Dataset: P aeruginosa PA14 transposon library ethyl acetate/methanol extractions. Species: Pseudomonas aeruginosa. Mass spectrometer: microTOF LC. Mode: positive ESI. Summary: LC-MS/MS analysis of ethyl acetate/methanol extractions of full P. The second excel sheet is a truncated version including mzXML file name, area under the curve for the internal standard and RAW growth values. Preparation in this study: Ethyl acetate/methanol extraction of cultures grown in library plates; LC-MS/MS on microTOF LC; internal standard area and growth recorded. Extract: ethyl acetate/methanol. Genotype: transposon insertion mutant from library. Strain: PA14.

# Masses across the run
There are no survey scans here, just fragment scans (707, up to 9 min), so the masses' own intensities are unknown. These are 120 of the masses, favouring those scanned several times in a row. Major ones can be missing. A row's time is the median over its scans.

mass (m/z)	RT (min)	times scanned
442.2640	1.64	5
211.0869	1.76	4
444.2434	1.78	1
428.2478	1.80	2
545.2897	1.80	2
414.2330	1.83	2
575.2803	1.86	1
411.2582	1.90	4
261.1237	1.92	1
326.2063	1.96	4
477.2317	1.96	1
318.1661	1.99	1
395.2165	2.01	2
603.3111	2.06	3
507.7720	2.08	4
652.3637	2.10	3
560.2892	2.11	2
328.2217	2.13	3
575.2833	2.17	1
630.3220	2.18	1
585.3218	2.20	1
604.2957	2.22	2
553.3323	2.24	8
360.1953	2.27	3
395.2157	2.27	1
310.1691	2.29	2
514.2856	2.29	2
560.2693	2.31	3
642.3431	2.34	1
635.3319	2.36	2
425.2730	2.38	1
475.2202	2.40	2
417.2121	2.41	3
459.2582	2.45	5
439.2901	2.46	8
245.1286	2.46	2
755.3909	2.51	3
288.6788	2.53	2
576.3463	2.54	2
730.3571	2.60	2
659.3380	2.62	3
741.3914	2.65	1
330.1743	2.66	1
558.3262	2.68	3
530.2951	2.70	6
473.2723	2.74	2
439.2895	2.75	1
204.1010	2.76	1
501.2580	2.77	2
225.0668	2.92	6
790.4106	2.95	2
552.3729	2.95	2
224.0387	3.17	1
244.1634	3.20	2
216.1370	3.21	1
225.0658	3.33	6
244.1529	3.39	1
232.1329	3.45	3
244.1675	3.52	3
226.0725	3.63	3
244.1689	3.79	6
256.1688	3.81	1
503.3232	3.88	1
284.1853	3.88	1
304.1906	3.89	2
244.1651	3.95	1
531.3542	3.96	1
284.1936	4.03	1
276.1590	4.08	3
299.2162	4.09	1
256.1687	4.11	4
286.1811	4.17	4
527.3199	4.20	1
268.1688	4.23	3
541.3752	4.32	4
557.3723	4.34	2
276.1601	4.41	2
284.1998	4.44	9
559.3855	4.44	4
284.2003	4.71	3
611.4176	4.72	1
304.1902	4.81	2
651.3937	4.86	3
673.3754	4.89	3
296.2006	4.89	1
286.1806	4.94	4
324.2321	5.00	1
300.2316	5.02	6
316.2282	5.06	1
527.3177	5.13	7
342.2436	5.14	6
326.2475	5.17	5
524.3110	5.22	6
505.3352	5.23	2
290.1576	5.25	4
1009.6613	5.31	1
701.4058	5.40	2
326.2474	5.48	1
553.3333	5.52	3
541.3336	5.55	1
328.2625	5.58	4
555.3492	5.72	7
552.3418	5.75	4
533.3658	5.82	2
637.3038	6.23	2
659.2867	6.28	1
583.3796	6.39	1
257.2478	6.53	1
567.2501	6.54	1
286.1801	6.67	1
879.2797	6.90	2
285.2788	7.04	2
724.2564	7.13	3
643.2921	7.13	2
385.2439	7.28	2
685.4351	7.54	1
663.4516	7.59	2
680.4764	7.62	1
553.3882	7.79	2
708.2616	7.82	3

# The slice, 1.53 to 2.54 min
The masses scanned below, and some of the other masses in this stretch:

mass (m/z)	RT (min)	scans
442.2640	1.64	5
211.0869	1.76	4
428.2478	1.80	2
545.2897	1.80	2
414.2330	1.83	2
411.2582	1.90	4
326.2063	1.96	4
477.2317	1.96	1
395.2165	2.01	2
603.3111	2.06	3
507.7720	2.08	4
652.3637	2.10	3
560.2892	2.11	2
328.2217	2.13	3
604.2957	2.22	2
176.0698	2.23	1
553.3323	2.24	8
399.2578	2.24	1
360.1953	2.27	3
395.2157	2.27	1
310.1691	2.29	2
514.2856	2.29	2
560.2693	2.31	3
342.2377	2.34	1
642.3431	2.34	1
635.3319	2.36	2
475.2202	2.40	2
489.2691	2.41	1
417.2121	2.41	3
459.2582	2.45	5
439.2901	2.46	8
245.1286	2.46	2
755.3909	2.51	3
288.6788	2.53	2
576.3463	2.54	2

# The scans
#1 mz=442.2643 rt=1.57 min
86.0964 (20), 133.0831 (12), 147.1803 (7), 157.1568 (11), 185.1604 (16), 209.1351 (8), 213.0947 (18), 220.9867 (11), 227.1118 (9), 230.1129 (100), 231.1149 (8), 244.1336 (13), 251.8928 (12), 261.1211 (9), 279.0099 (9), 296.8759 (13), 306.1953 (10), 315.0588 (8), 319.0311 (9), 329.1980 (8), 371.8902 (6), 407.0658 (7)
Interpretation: C20H36N5O6+; most likely C20H35N5O6 as [M+H]+. No structure assigned. A better scan would help confirm this.
Annotated peaks: 306.1953 C15H24N5O2+; 261.1211 C9H17N4O5+; 230.1129 C9H16N3O4+; 86.0964 C5H12N+
Structure candidates for C20H35N5O6 [M+H]+, most likely first: CCC(C)C(N)C(=O)NC(C(=O)N1CCCC1C(=O)NC(CC(N)=O)C(=O)O)C(C)C (in silico), p=8%; CC(C)CC(N)C(=O)NC(C(=O)N1CCCC1C(=O)NC(CC(N)=O)C(=O)O)C(C)C (in silico), p=4%; something else, p=88%

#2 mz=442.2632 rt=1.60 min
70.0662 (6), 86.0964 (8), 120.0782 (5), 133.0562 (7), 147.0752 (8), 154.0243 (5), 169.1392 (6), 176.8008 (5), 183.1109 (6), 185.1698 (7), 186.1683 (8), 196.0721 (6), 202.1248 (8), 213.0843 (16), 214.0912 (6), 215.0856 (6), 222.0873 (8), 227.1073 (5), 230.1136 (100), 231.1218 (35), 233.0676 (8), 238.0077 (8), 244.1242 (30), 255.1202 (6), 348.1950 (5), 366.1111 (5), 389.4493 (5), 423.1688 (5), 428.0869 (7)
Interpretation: C20H36N5O6+; most likely C20H35N5O6 as [M+H]+. No structure assigned.
Annotated peaks: 348.1950 C18H26N3O4+; 255.1202 C13H19O5+; 244.1242 C5H18N5O6+; 233.0676 C10H9N4O3+; 230.1136 C9H16N3O4+; 227.1073 C15H15O2+; 222.0873 C10H12N3O3+; 215.0856 C17H11+; 213.0843 C4H13N4O6+; 202.1248 C13H16NO+; 196.0721 C8H10N3O3+; 154.0243 C5H4N3O3+; 86.0964 C5H12N+; 70.0662 C4H8N+
Structure candidates for C20H35N5O6 [M+H]+, most likely first: CCC(C)C(N)C(=O)NC(C(=O)N1CCCC1C(=O)NC(CC(N)=O)C(=O)O)C(C)C (in silico), p=10%; CC(C)CC(N)C(=O)NC(C(=O)N1CCCC1C(=O)NC(CC(N)=O)C(=O)O)C(C)C (in silico), p=5%; something else, p=85%

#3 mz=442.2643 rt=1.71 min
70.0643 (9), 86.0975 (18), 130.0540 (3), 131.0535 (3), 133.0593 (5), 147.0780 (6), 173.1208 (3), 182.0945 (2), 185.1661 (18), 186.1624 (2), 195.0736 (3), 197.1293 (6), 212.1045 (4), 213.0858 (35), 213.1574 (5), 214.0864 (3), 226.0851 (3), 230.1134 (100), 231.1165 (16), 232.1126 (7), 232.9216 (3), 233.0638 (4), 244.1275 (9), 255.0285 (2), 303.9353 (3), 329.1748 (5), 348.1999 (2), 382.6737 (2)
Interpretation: C20H36N5O6+; most likely C20H35N5O6 as [M+H]+. No structure assigned. A better scan would help confirm this.
Annotated peaks: 232.1126 C17H14N+; 230.1134 C9H16N3O4+; 213.0858 C9H13N2O4+; 197.1293 C10H17N2O2+; 185.1661 C10H21N2O+; 147.0780 C5H11N2O3+; 86.0975 C5H12N+; 70.0643 C4H8N+

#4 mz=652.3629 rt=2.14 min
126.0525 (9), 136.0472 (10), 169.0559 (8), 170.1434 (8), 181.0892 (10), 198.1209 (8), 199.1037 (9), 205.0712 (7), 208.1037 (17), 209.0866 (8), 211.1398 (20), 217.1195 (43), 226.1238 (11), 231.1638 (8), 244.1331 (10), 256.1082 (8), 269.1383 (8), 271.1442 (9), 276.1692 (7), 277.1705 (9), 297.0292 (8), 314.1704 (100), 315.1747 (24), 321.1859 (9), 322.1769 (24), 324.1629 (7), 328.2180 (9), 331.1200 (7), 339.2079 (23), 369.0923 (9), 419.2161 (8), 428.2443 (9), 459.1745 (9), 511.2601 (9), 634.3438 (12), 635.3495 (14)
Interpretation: C30H50N7O9+; most likely C30H49N7O9 as [M+H]+. No structure assigned. A better scan would help confirm this.
Annotated peaks: 369.0923 C15H17N2O9+; 328.2180 C11H30N5O6+; 277.1705 C19H21N2+; 271.1442 C16H19N2O2+; 256.1082 C14H14N3O2+; 211.1398 C6H19N4O4+; 208.1037 C5H14N5O4+; 199.1037 C4H15N4O5+
Structure candidates for C30H49N7O9 [M+H]+, most likely first: CC(C)CC(NC(=O)C1CCCN1C(=O)C(N)CCC(N)=O)C(=O)N1CCCC1C(=O)N1CCCC1C(=O)NC(C(=O)O)C(C)O (in silico), p=11%; something else, p=89%

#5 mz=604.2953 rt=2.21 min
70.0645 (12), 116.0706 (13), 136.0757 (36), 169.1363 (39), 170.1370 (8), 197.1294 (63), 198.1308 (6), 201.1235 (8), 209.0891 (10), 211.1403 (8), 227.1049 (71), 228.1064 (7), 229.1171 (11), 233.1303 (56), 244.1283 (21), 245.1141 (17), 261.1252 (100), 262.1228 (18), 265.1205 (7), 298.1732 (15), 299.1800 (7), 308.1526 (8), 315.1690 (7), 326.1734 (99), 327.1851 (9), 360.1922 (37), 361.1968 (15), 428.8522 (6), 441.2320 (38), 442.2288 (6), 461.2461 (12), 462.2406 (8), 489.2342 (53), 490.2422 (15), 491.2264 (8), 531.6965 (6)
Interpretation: [M+H]+ of C29H41N5O9; probably beta-casochemotide-1, CC(C)C(NC(=O)C1CCCN1C(=O)C(N)Cc1ccc(O)cc1)C(=O)NC(CCC(=O)O)C(=O)N1CCCC1C(=O)O or a near isomer. Class: Polypeptides.
Annotated peaks: 489.2342 C24H33N4O7+; 262.1228 C18H16NO+; 245.1141 C10H17N2O5+; 244.1283 C10H18N3O4+; 229.1171 C10H17N2O4+; 211.1403 C6H19N4O4+; 209.0891 C5H13N4O5+; 201.1235 C9H17N2O3+; 197.1294 C10H17N2O2+; 136.0757 C8H10NO+; 116.0706 C5H10NO2+; 70.0645 C4H8N+

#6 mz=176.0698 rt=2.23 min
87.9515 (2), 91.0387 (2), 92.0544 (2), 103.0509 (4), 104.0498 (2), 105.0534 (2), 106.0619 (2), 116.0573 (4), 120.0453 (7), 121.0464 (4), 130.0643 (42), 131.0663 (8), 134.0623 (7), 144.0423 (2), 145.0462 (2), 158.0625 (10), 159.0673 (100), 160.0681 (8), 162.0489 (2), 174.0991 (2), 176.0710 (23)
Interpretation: C10H10NO2+; most likely C10H9NO2 as [M+H]+. No structure assigned. A better scan would help confirm this.
Annotated peaks: 176.0710 C10H10NO2+ precursor; 130.0643 C9H8N+ (CH2O2 lost); 120.0453 C7H6NO+ (C3H4O lost)
Structure candidates for C10H9NO2 [M+H]+, most likely first: Cc1cc(O)c2ccccc2[n+]1[O-] (in silico), p=13%; something else, p=87%

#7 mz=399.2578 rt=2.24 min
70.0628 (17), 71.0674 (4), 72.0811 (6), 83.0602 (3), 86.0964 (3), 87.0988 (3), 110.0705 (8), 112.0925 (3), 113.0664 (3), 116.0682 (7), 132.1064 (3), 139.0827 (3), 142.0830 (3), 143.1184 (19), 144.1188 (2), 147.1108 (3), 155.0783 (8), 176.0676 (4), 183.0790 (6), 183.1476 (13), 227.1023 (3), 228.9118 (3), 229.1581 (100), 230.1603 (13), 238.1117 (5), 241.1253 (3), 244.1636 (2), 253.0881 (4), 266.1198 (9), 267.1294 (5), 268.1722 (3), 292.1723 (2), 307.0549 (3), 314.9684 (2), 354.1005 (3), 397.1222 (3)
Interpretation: C19H35N4O5+; most likely C19H34N4O5 as [M+H]+. No structure assigned.
Annotated peaks: 229.1581 C16H21O+; 183.1476 C10H19N2O+; 176.0676 C5H10N3O4+; 143.1184 C7H15N2O+; 110.0705 C5H8N3+; 72.0811 C4H10N+
Structure candidates for C19H34N4O5 [M+H]+, most likely first: CCC(C)C(NC(=O)C1CCCN1C(=O)C(NC(=O)C(C)N)C(C)C)C(=O)O, p=14%; CCC(C)C(NC(=O)C1CCCN1C(=O)C(NC(=O)CN)C(C)CC)C(=O)O (in silico), p=3%; something else, p=83%

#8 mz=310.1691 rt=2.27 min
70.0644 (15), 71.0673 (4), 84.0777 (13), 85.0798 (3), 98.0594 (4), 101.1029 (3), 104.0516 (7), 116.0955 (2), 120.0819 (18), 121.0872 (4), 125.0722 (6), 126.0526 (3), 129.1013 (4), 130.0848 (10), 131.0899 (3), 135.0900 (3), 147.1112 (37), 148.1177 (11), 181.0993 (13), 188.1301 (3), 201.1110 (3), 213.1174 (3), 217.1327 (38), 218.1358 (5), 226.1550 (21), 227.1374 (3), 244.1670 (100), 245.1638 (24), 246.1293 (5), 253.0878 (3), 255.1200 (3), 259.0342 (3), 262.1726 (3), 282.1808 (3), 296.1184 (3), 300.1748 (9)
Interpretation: Tentative composition C19H21FN3+. A better scan would help confirm this. Much of the strong signal is not assigned to this ion.

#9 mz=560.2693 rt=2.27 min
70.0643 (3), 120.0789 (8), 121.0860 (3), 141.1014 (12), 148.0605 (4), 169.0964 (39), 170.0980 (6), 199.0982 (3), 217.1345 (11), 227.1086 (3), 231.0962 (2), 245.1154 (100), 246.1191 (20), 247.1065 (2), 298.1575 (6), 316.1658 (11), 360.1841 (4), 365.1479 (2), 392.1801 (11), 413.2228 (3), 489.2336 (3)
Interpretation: [M+H]+ of C27H37N5O8; probably CC(N)C(=O)N1CCCC1C(=O)NC(Cc1ccccc1)C(=O)N1CCCC1C(=O)NC(CCC(=O)O)C(=O)O or a near isomer. Class: Polypeptides.
Annotated peaks: 217.1345 C13H17N2O+; 169.0964 C8H13N2O2+; 141.1014 C7H13N2O+

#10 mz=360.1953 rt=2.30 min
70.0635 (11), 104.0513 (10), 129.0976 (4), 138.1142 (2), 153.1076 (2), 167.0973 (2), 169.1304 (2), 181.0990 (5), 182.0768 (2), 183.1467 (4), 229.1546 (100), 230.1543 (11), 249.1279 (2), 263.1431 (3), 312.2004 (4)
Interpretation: C16H30N3O4S+; most likely C16H29N3O4S as [M+H]+. No structure assigned.
Annotated peaks: 230.1543 C15H20NO+; 229.1546 C11H21N2O3+; 70.0635 C4H8N+
Structure candidates for C16H29N3O4S [M+H]+, most likely first: Met-Pro-Ile, CCC(C)C(NC(=O)C1CCCN1C(=O)C(N)CCSC)C(=O)O, p=26%; Met-Pro-Leu, CSCCC(N)C(=O)N1CCCC1C(=O)NC(CC(C)C)C(=O)O, p=21%; something else, p=53%

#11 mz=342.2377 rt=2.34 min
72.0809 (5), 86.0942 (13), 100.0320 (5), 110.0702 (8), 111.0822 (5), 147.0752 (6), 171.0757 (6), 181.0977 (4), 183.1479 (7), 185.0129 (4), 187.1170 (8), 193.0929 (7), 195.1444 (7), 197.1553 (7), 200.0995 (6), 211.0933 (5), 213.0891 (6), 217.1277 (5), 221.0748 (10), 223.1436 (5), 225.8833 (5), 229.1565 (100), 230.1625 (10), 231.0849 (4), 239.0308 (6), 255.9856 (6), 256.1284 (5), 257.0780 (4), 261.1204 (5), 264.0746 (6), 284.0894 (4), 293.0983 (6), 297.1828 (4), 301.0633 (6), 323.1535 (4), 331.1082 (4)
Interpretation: C17H32N3O4+; most likely C17H31N3O4 as [M+H]+. No structure assigned.
Annotated peaks: 297.1828 C15H25N2O4+ (C2H7N lost); 256.1284 C11H18N3O4+ (C6H14 lost); 223.1436 C12H19N2O2+; 213.0891 C9H13N2O4+; 197.1553 C12H21O2+; 183.1479 C10H19N2O+; 181.0977 C9H13N2O2+; 171.0757 C7H11N2O3+; 147.0752 C5H11N2O3+; 111.0822 C7H11O+; 110.0702 C5H8N3+; 72.0809 C4H10N+
Structure candidates for C17H31N3O4 [M+H]+, most likely first: diprotin A, CCC(C)C(N)C(=O)N1CCCC1C(=O)NC(C(=O)O)C(C)CC, p=22%; CCC(C)C(N)C(=O)N1CCC(C(=O)NC(C(=O)O)C(C)C)CC1, p=4%; Ile-Pro-Leu, CCC(C)C(N)C(=O)N1CCCC1C(=O)NC(CC(C)C)C(=O)O, p=3%; something else, p=71%

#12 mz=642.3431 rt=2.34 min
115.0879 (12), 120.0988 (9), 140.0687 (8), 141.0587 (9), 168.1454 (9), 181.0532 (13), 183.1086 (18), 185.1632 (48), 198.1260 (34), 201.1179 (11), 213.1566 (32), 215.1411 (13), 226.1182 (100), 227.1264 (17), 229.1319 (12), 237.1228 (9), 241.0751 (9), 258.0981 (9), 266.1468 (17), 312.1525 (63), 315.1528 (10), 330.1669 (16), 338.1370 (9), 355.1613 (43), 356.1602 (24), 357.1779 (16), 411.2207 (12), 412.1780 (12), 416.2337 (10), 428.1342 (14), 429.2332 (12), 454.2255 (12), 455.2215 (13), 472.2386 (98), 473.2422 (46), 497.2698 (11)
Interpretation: Tentative composition C28H48N7O10+. A better scan would help confirm this.
Annotated peaks: 428.1342 C17H22N3O10+; 237.1228 C12H17N2O3+; 226.1182 C10H16N3O3+; 183.1086 C4H15N4O4+; 115.0879 C5H11N2O+

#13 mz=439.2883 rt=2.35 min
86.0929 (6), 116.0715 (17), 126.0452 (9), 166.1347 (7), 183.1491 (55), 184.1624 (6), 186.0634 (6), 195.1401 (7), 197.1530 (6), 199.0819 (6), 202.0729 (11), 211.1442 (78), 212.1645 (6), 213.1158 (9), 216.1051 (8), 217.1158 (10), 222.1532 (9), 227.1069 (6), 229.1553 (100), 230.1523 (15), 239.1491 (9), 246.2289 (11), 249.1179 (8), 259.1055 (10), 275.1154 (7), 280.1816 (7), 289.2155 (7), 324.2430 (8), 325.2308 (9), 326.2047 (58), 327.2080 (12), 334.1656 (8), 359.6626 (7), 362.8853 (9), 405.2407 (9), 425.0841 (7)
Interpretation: C22H39N4O5+; most likely C22H38N4O5 as [M+H]+. No structure assigned. A better scan would help confirm this.
Annotated peaks: 326.2047 C16H28N3O4+; 325.2308 C21H29N2O+; 324.2430 C21H30N3+; 259.1055 C9H15N4O5+; 249.1179 C8H17N4O5+; 239.1491 C11H19N4O2+; 229.1553 C11H21N2O3+; 227.1069 C15H15O2+; 217.1158 C9H17N2O4+; 212.1645 C12H22NO2+; 211.1442 C11H19N2O2+; 199.0819 C7H11N4O3+; 197.1530 C12H21O2+; 195.1401 C12H19O2+; 183.1491 C10H19N2O+; 166.1347 C9H16N3+; 116.0715 C5H10NO2+
Structure candidates for C22H38N4O5 [M+H]+, most likely first: CCC(C)C(N)C(=O)N1CCCC1C(=O)NC(CC(C)C)C(=O)N1CCCC1C(=O)O (in silico), p=6%; CC(C)CC(N)C(=O)N1CCCC1C(=O)NC(CC(C)C)C(=O)N1CCCC1C(=O)O (in silico), p=5%; CCC(C)C(NC(=O)C1CCCN1C(=O)C(N)CC(C)C)C(=O)N1CCCC1C(=O)O (in silico), p=3%; something else, p=86%

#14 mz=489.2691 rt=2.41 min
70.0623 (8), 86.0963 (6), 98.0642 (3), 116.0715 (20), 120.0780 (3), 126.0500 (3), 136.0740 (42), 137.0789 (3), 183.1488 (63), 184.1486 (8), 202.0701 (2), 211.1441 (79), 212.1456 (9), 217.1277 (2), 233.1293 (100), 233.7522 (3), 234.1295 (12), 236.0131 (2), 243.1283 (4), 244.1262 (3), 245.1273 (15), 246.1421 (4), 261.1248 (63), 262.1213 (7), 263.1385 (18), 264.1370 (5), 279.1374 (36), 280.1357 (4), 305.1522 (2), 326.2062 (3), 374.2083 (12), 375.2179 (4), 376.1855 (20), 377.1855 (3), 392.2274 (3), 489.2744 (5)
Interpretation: Tentatively CC(C)CC(N)C(=O)N1CCCC1C(=O)NC(Cc1ccc(O)cc1)C(=O)N1CCCC1C(=O)O or a related isomer (C25H36N4O6, [M+H]+). Class: Polypeptides.
Annotated peaks: 489.2744 C25H37N4O6+ precursor; 376.1855 C19H26N3O5+; 374.2083 C20H28N3O4+; 280.1357 C18H18NO2+; 279.1374 C19H19O2+; 263.1385 C14H19N2O3+; 246.1421 C10H20N3O4+; 234.1295 C17H16N+; 233.1293 C13H17N2O2+; 211.1441 C11H19N2O2+; 183.1488 C10H19N2O+; 116.0715 C5H10NO2+; 86.0963 C5H12N+
Structure candidates for C25H36N4O6 [M+H]+, most likely first: CC(C)CC(N)C(=O)N1CCCC1C(=O)NC(Cc1ccc(O)cc1)C(=O)N1CCCC1C(=O)O, p=34%; CCC(C)C(N)C(=O)N1CCCC1C(=O)NC(Cc1ccc(O)cc1)C(=O)N1CCCC1C(=O)O (in silico), p=6%; something else, p=60%

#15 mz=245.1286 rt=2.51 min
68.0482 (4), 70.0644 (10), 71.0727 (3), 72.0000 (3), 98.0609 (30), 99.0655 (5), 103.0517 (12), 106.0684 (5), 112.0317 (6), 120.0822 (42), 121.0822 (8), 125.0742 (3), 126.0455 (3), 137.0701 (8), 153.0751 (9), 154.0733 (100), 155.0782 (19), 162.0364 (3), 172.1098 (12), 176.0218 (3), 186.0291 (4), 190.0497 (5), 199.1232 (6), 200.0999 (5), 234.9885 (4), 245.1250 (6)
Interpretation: Tentatively cyclo(L-Phe-D-Pro), O=C1NC(Cc2ccccc2)C(=O)N2CCCC12 or a related isomer (C14H16N2O2, [M+H]+). Class: Carboxylic acids and derivatives.
Annotated peaks: 199.1232 C13H15N2+ (CH2O2 lost); 137.0701 C7H9N2O+; 120.0822 C8H10N+; 103.0517 C3H7N2O2+; 98.0609 C5H8NO+; 70.0644 C4H8N+; 68.0482 C4H6N+

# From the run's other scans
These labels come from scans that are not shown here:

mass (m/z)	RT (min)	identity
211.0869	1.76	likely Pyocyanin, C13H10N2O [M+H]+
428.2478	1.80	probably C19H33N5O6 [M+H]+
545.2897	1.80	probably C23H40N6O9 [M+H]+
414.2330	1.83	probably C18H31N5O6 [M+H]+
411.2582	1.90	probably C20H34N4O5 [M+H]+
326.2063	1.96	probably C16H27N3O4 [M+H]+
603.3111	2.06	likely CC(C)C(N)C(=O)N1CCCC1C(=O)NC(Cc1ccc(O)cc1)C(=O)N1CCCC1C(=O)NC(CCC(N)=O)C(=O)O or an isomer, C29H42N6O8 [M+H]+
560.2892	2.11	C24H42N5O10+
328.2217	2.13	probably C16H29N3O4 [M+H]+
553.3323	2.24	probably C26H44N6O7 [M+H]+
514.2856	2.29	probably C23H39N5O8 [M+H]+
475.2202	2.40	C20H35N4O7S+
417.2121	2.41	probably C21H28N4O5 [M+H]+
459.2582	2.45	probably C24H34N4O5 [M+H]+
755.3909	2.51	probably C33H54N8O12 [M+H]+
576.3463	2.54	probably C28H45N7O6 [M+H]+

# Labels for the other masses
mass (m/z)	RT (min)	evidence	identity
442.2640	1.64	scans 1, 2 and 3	probably C20H35N5O6 [M+H]+
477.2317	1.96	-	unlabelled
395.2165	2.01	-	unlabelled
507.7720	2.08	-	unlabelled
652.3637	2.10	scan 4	probably C30H49N7O9 [M+H]+
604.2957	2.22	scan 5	likely beta-casochemotide-1 or an isomer, C29H41N5O9 [M+H]+
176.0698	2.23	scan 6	probably C10H9NO2 [M+H]+
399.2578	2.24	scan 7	probably C19H34N4O5 [M+H]+
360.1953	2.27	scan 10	probably C16H29N3O4S [M+H]+
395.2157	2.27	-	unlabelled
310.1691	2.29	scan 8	tentatively C19H21FN3+ (the spectrum may be mixed)
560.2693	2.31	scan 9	likely CC(N)C(=O)N1CCCC1C(=O)NC(Cc1ccccc1)C(=O)N1CCCC1C(=O)NC(CCC(=O)O)C(=O)O or an isomer, C27H37N5O8 [M+H]+
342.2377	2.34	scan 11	probably C17H31N3O4 [M+H]+
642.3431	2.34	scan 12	tentatively C28H48N7O10+
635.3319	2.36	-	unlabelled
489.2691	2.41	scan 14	tentatively CC(C)CC(N)C(=O)N1CCCC1C(=O)NC(Cc1ccc(O)cc1)C(=O)N1CCCC1C(=O)O or an isomer, C25H36N4O6 [M+H]+
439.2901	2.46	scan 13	probably C22H38N4O5 [M+H]+
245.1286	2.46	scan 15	tentatively cyclo(L-Phe-D-Pro) or an isomer, C14H16N2O2 [M+H]+
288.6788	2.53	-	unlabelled